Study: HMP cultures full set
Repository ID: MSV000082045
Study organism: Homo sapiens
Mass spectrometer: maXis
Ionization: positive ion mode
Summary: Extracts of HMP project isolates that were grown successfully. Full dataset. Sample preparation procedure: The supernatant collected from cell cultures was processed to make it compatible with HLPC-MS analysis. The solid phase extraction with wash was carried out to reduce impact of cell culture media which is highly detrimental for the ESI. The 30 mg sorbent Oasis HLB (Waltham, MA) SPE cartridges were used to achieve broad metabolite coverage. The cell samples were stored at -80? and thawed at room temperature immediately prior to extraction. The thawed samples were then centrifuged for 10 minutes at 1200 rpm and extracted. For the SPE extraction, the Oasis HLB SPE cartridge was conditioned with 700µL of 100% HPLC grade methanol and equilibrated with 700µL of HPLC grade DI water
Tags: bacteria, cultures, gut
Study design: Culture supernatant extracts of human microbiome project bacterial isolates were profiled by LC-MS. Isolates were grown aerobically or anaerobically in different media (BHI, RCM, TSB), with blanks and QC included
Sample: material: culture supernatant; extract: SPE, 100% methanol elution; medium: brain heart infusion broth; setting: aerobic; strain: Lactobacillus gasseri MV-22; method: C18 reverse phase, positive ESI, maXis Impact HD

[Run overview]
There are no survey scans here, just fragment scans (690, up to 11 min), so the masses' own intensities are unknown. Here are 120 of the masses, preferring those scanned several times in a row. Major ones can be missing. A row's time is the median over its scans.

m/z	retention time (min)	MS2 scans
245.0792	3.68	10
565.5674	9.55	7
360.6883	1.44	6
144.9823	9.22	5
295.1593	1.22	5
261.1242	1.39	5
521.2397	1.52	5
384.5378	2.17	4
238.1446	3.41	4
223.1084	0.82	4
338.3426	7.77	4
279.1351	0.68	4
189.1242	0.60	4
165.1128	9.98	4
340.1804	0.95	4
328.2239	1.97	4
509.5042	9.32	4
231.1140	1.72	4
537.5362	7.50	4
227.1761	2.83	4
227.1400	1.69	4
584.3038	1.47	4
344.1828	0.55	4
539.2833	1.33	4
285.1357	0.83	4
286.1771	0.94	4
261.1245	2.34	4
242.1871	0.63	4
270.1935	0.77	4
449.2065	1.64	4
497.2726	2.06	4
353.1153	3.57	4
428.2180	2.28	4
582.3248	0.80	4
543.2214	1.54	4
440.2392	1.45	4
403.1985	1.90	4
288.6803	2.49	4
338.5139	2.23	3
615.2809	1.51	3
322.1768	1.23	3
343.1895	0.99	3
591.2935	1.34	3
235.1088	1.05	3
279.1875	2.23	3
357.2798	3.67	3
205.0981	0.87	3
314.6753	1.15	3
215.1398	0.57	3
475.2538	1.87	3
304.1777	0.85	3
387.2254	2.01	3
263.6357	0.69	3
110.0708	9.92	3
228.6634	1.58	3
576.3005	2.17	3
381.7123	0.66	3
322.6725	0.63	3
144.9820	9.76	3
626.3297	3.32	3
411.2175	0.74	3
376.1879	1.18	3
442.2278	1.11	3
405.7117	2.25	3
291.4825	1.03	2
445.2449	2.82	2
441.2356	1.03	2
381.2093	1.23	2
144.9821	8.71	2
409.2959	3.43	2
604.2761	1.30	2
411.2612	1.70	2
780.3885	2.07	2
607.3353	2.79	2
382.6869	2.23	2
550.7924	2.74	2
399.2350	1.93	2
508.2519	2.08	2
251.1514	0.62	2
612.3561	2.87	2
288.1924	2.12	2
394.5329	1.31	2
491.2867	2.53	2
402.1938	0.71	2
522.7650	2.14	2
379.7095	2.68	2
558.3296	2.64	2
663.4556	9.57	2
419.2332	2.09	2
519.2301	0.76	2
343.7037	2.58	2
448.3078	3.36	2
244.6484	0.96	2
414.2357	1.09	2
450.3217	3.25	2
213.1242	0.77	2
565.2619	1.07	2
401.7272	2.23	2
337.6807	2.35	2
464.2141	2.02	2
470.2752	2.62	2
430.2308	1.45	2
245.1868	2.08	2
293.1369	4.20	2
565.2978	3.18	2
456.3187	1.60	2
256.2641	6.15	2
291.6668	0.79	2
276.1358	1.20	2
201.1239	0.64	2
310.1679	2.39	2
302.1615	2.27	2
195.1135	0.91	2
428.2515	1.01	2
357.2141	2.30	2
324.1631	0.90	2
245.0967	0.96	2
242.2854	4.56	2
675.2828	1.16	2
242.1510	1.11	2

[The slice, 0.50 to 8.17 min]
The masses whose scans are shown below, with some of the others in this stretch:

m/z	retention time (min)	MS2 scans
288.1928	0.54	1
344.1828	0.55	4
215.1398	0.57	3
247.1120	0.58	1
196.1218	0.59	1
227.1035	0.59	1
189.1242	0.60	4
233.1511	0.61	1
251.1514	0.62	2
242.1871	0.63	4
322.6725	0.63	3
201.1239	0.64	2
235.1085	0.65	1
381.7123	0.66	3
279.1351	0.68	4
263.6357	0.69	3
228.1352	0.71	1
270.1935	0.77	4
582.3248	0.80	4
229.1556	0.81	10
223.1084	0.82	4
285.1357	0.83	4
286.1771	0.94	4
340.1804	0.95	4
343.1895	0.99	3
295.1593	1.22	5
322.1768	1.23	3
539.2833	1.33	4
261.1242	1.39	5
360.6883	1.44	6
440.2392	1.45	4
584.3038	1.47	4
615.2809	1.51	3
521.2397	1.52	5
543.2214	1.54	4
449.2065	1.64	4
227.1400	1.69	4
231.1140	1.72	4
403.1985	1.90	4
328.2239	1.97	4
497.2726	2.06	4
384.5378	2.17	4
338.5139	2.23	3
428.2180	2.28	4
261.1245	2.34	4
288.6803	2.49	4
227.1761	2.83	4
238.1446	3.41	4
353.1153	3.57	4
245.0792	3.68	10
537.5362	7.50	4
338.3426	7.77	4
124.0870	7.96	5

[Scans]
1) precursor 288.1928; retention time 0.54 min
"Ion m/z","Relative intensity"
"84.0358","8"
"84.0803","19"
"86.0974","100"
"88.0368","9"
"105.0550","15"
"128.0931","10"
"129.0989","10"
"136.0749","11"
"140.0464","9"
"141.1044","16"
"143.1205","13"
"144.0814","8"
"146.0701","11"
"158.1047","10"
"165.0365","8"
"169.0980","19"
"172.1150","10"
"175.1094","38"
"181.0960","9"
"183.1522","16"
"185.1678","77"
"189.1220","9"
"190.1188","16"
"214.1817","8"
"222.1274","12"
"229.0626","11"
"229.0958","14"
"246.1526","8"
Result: Tentative composition C13H26N3O4+. This scan alone may not settle the call. Estimated probability 0.65.
Peak formulas, by exact mass: 190.1188 = C7H16N3O3+ (loss of C6H10O); 189.1220 = C8H17N2O3+ (loss of C5H9NO); 175.1094 = C10H13N3+•; 146.0701 = C8H8N3+; 144.0814 = C10H10N+; 136.0749 = C8H10NO+; 105.0550 = C4H9O3+; 86.0974 = C5H12N+; 84.0803 = C5H10N+
Possible structures for C13H25N3O4 [M+H]+ (probability): Val-Leu-Gly, CC(C)CC(NC(=O)C(N)C(C)C)C(=O)NCC(=O)O, p=0.11; Ile-Val-Gly, CCC(C)C(N)C(=O)NC(C(=O)NCC(=O)O)C(C)C, p=0.08; Val-Ile-Gly, CCC(C)C(NC(=O)C(N)C(C)C)C(=O)NCC(=O)O, p=0.06; other, p=0.75

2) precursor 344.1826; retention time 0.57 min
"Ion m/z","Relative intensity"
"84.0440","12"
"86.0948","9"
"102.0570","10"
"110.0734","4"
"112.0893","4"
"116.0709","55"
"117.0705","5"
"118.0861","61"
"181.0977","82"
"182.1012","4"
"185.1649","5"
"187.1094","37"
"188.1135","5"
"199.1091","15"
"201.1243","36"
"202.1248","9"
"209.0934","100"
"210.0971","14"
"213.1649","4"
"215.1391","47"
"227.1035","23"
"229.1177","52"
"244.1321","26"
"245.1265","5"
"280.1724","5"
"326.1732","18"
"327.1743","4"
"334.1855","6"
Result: Tentatively Glu-Val-Pro, CC(C)C(NC(=O)C(N)CCC(=O)O)C(=O)N1CCCC1C(=O)O or a related isomer (C15H25N3O6, [M+H]+). Estimated probability 0.69. Likely class: Carboxylic acids and derivatives.
Peak formulas, by exact mass: 245.1265 = C14H17N2O2+; 229.1177 = C10H17N2O4+; 227.1035 = C10H15N2O4+; 215.1391 = C10H19N2O3+; 209.0934 = C13H11N3+•; 201.1243 = C9H17N2O3+; 199.1091 = C12H13N3+•; 187.1094 = C11H13N3+•; 185.1649 = C10H21N2O+; 181.0977 = C9H13N2O2+; 118.0861 = C5H12NO2+; 117.0705 = C9H9+; 116.0709 = C5H10NO2+; 84.0440 = C4H6NO+

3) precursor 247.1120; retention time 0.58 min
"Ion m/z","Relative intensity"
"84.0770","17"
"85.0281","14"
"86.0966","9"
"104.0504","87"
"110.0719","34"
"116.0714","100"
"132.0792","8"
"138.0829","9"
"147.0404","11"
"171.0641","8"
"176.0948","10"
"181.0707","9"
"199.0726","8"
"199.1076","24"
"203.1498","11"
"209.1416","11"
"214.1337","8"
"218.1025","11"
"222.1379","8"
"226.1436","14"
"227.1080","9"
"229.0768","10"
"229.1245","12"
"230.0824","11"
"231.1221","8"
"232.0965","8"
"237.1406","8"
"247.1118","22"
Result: [M+H]+ of C10H18N2O3S; probably Methionylproline, CSCCC(N)C(=O)N1CCCC1C(=O)O or a near isomer. Estimated probability 0.71. Likely class: Carboxylic acids and derivatives. This scan alone may not settle the call.
Peak formulas, by exact mass: 247.1118 = C10H19N2O3S+ (precursor); 230.0824 = C10H16NO3S+ (loss of NH3); 199.1076 = C9H15N2O3+ (loss of CH4S); 132.0792 = C9H10N+; 116.0714 = C5H10NO2+; 104.0504 = C7H6N+; 86.0966 = C5H12N+; 85.0281 = C4H5O2+

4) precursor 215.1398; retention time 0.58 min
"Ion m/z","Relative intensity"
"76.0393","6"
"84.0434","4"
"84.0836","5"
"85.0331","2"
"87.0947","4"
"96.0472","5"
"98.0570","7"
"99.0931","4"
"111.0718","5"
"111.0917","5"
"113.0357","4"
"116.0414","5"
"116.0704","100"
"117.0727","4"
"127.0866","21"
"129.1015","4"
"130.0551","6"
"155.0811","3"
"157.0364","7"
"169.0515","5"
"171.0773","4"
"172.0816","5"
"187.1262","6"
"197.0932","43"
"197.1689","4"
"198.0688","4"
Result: Likely formula C10H18N2O3 ([M+H]+, ion C10H19N2O3+). Estimated probability 0.83.
Peak formulas, by exact mass: 129.1015 = C6H13N2O+ (loss of C4H6O2); 127.0866 = C6H11N2O+ (loss of C4H8O2); 116.0704 = C5H10NO2+ (loss of C5H9NO); 111.0917 = C6H11N2+; 76.0393 = C2H6NO2+

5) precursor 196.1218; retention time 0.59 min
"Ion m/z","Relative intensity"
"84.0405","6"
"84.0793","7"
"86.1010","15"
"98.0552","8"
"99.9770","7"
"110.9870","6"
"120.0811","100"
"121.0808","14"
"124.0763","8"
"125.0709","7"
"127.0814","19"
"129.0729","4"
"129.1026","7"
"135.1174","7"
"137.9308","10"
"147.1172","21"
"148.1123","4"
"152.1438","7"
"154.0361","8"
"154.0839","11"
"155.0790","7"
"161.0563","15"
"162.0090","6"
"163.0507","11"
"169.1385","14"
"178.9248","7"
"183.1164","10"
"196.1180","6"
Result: Low-mass fragments fit 147.1172 C11H15+, 135.1174 C10H15+, 129.1026 C6H13N2O+, 124.0763 C7H10NO+, 120.0811 C8H10N+. Commonly read as 120.0811 (phenylalanine immonium), though other structures fit.

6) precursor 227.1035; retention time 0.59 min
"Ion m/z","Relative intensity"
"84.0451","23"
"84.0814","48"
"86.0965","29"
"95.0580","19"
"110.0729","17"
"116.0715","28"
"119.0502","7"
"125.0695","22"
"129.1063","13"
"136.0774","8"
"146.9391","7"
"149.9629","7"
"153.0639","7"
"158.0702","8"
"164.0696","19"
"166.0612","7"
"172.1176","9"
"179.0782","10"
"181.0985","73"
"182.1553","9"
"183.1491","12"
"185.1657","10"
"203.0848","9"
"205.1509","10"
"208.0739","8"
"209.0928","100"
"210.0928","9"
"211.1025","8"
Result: Likely formula C10H14N2O4 ([M+H]+, ion C10H15N2O4+). Estimated probability 0.80.
Peak formulas, by exact mass: 209.0928 = C10H13N2O3+ (loss of H2O); 164.0696 = C9H10NO2+ (loss of CH5NO2); 125.0695 = C6H9N2O+; 116.0715 = C5H10NO2+; 86.0965 = C5H12N+; 84.0814 = C5H10N+; 84.0451 = C4H6NO+

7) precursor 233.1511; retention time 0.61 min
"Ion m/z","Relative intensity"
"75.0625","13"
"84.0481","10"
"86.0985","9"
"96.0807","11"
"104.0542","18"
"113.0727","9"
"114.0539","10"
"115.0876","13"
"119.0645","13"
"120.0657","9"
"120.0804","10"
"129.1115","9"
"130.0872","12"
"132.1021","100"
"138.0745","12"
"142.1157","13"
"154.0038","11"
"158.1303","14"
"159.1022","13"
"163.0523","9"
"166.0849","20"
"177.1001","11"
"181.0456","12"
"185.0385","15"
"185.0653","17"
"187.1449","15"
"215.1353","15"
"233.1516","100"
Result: Mass differences fit CH2O2 to 187.1449. Low-mass fragments fit 132.1021 C6H14NO2+, 120.0657 C4H10NO3+, 96.0807 C6H10N+. Formula candidates: C10H21N2O4+, score 0.15.

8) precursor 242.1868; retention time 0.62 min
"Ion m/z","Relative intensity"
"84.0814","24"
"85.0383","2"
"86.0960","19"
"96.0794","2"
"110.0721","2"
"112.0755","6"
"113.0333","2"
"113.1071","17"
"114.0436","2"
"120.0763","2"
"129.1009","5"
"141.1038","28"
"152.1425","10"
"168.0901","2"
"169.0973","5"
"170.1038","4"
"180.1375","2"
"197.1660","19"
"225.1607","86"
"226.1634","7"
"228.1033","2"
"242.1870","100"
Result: Likely formula C12H23N3O2 ([M+H]+, ion C12H24N3O2+). Estimated probability 0.73.
Peak formulas, by exact mass: 242.1870 = C12H24N3O2+ (precursor); 225.1607 = C12H21N2O2+ (loss of NH3); 169.0973 = C8H13N2O2+ (loss of C4H11N); 152.1425 = C10H18N+ (loss of C2H6N2O2); 129.1009 = C6H13N2O+; 113.1071 = C6H13N2+; 112.0755 = C6H10NO+; 86.0960 = C5H12N+; 84.0814 = C5H10N+
Possible structures for C12H23N3O2 [M+H]+ (probability): 3-(4-aminobutyl)-6-(2-methylpropyl)piperazine-2,5-dione, CC(C)CC1NC(=O)C(CCCCN)NC1=O, p=0.40; 3-(4-aminobutyl)-6-[(2S)-butan-2-yl]piperazine-2,5-dione, CCC(C)C1NC(=O)C(CCCCN)NC1=O (in silico), p=0.10; other, p=0.50

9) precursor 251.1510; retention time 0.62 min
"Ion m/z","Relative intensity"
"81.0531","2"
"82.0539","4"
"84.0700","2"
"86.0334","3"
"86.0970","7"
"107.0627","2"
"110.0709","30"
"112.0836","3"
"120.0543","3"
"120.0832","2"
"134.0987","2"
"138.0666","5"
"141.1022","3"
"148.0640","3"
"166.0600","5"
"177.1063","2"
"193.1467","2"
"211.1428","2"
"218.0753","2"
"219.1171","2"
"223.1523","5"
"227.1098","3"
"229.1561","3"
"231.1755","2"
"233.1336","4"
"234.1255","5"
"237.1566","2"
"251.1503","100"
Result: Tentative composition C12H19N4O2+. Estimated probability 0.61.
Peak formulas, by exact mass: 251.1503 = C12H19N4O2+ (precursor); 211.1428 = C11H19N2O2+ (loss of CN2); 166.0600 = C7H8N3O2+ (loss of C5H11N); 141.1022 = C7H13N2O+; 138.0666 = C6H8N3O+; 120.0543 = C6H6N3+; 110.0709 = C5H8N3+; 86.0970 = C5H12N+

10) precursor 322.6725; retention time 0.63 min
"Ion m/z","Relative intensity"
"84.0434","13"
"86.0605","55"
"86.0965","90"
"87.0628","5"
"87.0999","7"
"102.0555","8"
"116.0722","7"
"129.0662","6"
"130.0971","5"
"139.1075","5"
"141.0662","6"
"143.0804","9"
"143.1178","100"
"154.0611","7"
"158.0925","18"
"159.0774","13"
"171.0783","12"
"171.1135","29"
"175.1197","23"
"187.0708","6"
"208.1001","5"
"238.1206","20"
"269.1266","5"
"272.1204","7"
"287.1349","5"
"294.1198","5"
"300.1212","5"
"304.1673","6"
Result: Low-mass fragments fit 102.0555 C4H8NO2+, 86.0965 C5H12N+, 86.0605 C4H8NO+. Commonly read as 86.0965 (leucine or isoleucine immonium), though other structures fit.

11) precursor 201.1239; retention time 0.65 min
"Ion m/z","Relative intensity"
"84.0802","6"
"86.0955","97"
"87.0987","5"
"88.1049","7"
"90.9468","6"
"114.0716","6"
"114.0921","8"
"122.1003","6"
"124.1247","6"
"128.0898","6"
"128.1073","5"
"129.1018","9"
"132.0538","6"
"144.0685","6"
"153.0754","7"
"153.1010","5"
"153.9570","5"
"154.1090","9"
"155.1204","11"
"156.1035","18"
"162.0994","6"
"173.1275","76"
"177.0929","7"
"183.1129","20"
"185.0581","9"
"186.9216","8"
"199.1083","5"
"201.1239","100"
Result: Likely formula C9H16N2O3 ([M+H]+, ion C9H17N2O3+). Estimated probability 0.90.
Peak formulas, by exact mass: 201.1239 = C9H17N2O3+ (precursor); 183.1129 = C9H15N2O2+ (loss of H2O); 173.1275 = C8H17N2O2+ (loss of CO); 153.1010 = C8H13N2O+ (loss of CH4O2); 129.1018 = C6H13N2O+ (loss of C3H4O2); 128.1073 = C7H14NO+ (loss of C2H3NO2); 114.0921 = C6H12NO+ (loss of C3H5NO2); 86.0955 = C5H12N+; 84.0802 = C5H10N+

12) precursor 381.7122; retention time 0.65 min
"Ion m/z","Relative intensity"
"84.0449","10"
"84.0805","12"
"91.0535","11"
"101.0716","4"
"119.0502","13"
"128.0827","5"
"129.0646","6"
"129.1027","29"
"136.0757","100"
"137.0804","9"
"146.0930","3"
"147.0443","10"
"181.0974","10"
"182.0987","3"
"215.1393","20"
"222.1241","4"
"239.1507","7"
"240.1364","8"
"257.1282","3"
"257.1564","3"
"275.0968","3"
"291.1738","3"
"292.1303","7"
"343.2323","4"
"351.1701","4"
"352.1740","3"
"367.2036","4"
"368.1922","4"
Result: Low-mass fragments fit 129.1027 C6H13N2O+, 91.0535 C7H7+, 84.0805 C5H10N+, 84.0449 C4H6NO+.

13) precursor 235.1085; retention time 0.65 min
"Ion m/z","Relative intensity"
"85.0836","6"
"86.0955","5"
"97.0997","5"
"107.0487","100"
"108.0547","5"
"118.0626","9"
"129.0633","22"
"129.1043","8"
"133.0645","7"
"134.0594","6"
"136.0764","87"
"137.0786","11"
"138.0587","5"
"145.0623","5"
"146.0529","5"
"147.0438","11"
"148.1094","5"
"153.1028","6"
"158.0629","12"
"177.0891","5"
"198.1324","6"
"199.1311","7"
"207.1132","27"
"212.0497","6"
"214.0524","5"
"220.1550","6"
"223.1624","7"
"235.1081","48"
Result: Tentatively cyclo(L-Tyr-Ala), CC1NC(=O)C(Cc2ccc(O)cc2)NC1=O or a related isomer (C12H14N2O3, [M+H]+). Estimated probability 0.63.
Peak formulas, by exact mass: 235.1081 = C12H15N2O3+ (precursor); 207.1132 = C11H15N2O2+ (loss of CO); 177.0891 = C11H13O2+ (loss of CH2N2O); 153.1028 = C8H13N2O+ (loss of C4H2O2); 147.0438 = C9H7O2+ (loss of C3H8N2O); 136.0764 = C8H10NO+ (loss of C4H5NO2); 134.0594 = C8H8NO+; 133.0645 = C9H9O+; 107.0487 = C7H7O+

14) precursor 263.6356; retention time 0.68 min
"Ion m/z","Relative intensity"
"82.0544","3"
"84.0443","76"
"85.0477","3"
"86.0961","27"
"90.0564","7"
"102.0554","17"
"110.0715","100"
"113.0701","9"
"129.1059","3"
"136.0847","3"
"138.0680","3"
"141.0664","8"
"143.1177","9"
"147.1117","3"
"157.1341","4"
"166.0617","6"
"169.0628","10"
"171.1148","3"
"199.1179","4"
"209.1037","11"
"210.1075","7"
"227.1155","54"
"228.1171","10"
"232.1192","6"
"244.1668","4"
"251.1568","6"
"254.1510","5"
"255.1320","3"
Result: No confident match or formula.

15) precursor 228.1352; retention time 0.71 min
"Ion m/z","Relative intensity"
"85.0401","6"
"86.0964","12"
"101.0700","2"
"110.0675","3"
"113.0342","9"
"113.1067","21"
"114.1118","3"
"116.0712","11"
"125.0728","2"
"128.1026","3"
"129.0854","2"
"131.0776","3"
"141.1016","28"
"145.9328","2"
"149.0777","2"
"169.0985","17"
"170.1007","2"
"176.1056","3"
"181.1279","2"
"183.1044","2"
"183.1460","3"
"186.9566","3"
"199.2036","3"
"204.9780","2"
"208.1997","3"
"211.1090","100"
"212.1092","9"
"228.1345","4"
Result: Composition C10H18N3O3+; not identified further. This scan alone may not settle the call.

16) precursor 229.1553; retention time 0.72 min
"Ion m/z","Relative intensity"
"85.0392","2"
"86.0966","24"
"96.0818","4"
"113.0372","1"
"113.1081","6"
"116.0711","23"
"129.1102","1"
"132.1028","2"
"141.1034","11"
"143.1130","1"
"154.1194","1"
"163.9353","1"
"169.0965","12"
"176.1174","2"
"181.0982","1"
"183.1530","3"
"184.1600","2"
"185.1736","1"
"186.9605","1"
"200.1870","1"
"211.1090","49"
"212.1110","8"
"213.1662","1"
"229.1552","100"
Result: Composition C11H21N2O3+; not identified further. This scan alone may not settle the call.

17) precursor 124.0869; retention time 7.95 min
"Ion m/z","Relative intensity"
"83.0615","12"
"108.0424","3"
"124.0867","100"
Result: Composition C6H10N3+; not identified further. This scan alone may not settle the call.

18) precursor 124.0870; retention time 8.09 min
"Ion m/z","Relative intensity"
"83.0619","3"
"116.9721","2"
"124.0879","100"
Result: Composition C6H10N3+; not identified further. This scan alone may not settle the call.

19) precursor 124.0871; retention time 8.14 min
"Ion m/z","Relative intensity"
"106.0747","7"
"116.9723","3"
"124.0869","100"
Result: Composition C6H10N3+; not identified further. This scan alone may not settle the call.

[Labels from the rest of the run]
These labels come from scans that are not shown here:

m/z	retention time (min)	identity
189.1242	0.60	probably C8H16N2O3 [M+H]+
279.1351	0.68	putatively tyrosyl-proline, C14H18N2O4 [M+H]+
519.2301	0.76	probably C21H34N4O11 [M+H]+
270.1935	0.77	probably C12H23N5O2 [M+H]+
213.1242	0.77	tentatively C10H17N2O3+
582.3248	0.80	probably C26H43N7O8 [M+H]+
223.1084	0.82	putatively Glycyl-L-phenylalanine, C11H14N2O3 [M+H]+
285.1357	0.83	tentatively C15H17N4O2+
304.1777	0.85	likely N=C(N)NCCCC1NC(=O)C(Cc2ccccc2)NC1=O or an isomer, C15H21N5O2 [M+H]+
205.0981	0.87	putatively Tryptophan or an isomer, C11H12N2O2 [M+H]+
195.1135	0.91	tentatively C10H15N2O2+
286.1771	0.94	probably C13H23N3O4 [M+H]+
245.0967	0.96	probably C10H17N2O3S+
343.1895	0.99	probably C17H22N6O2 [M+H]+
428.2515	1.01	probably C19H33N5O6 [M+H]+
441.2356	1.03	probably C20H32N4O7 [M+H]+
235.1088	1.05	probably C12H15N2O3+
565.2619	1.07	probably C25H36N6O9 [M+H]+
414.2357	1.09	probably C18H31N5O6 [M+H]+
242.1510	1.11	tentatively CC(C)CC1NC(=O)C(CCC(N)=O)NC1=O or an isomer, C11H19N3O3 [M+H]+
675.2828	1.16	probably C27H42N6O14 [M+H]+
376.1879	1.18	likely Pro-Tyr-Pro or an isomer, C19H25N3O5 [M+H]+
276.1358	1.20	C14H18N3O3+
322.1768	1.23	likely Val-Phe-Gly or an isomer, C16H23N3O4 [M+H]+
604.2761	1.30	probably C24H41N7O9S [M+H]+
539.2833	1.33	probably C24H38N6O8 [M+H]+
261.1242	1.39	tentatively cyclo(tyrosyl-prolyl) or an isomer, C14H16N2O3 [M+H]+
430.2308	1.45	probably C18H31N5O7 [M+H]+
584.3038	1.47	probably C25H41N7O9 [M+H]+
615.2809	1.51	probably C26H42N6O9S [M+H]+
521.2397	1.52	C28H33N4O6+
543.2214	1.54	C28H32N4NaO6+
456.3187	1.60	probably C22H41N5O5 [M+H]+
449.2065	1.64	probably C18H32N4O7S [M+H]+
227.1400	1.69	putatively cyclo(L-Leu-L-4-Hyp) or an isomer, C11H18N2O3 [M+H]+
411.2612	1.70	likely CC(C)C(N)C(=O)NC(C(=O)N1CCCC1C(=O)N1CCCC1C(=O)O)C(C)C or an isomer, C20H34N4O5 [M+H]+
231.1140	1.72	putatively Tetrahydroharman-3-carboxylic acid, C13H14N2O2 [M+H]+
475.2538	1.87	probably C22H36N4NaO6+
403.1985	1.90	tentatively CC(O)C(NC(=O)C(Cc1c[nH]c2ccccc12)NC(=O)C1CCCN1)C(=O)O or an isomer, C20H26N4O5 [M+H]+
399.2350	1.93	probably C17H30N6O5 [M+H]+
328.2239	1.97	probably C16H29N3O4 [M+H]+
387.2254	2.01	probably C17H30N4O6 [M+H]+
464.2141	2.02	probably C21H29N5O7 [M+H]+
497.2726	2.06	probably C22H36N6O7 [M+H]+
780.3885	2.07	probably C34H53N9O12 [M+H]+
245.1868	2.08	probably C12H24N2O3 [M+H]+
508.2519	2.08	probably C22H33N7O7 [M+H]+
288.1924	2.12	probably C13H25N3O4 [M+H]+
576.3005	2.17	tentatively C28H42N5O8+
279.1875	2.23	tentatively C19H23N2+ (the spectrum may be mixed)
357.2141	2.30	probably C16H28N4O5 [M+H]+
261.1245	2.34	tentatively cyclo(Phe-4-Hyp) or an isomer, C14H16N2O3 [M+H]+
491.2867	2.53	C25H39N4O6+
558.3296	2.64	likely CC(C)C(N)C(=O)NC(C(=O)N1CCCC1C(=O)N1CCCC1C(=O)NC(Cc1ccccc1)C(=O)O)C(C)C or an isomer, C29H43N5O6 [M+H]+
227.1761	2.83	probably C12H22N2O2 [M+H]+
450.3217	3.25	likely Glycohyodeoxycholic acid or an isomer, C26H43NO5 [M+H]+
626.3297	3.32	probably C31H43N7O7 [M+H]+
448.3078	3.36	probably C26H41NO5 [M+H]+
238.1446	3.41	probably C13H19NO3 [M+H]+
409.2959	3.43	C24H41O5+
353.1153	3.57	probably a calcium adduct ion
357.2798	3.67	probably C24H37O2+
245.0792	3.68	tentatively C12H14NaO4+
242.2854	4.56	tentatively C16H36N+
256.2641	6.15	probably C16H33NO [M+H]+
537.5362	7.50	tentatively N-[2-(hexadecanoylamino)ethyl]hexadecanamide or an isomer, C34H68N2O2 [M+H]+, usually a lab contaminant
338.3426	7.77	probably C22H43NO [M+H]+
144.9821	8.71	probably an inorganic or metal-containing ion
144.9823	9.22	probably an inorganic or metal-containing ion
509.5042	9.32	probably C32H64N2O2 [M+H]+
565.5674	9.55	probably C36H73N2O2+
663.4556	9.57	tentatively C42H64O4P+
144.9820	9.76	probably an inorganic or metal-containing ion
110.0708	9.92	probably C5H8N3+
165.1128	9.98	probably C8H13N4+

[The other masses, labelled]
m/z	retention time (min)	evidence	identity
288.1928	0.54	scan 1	tentatively C13H26N3O4+
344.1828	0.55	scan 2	tentatively Glu-Val-Pro or an isomer, C15H25N3O6 [M+H]+
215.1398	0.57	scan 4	probably C10H18N2O3 [M+H]+
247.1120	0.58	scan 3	likely Methionylproline or an isomer, C10H18N2O3S [M+H]+
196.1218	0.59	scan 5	unlabelled
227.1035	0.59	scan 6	probably C10H14N2O4 [M+H]+
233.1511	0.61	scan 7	unlabelled
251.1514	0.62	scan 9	tentatively C12H19N4O2+
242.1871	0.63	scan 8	probably C12H23N3O2 [M+H]+
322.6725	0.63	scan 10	unlabelled
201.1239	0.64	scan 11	probably C9H16N2O3 [M+H]+
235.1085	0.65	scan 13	tentatively cyclo(L-Tyr-Ala) or an isomer, C12H14N2O3 [M+H]+
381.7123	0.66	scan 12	unlabelled
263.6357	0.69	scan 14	unlabelled
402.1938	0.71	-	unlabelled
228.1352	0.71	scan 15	probably C10H18N3O3+
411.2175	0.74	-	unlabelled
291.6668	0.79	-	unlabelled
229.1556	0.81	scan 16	probably C11H21N2O3+
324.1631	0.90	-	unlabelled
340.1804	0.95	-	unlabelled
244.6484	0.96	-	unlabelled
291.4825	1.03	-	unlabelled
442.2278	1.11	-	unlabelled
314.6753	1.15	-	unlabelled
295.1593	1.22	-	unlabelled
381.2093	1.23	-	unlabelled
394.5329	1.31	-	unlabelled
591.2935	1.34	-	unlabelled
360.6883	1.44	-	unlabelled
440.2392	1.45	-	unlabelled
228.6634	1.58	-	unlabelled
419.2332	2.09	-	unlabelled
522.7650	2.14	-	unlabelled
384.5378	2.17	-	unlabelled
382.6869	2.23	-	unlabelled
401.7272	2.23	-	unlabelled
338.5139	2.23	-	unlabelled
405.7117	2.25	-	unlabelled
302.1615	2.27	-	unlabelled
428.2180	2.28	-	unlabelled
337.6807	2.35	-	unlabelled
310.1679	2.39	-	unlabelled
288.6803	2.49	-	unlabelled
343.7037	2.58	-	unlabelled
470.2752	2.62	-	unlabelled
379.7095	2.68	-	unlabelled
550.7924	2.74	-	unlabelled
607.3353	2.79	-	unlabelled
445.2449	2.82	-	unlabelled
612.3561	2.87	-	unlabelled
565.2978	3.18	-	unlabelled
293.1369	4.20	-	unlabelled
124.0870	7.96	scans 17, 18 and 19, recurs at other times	probably C6H10N3+ (perhaps background, or a peak's tail)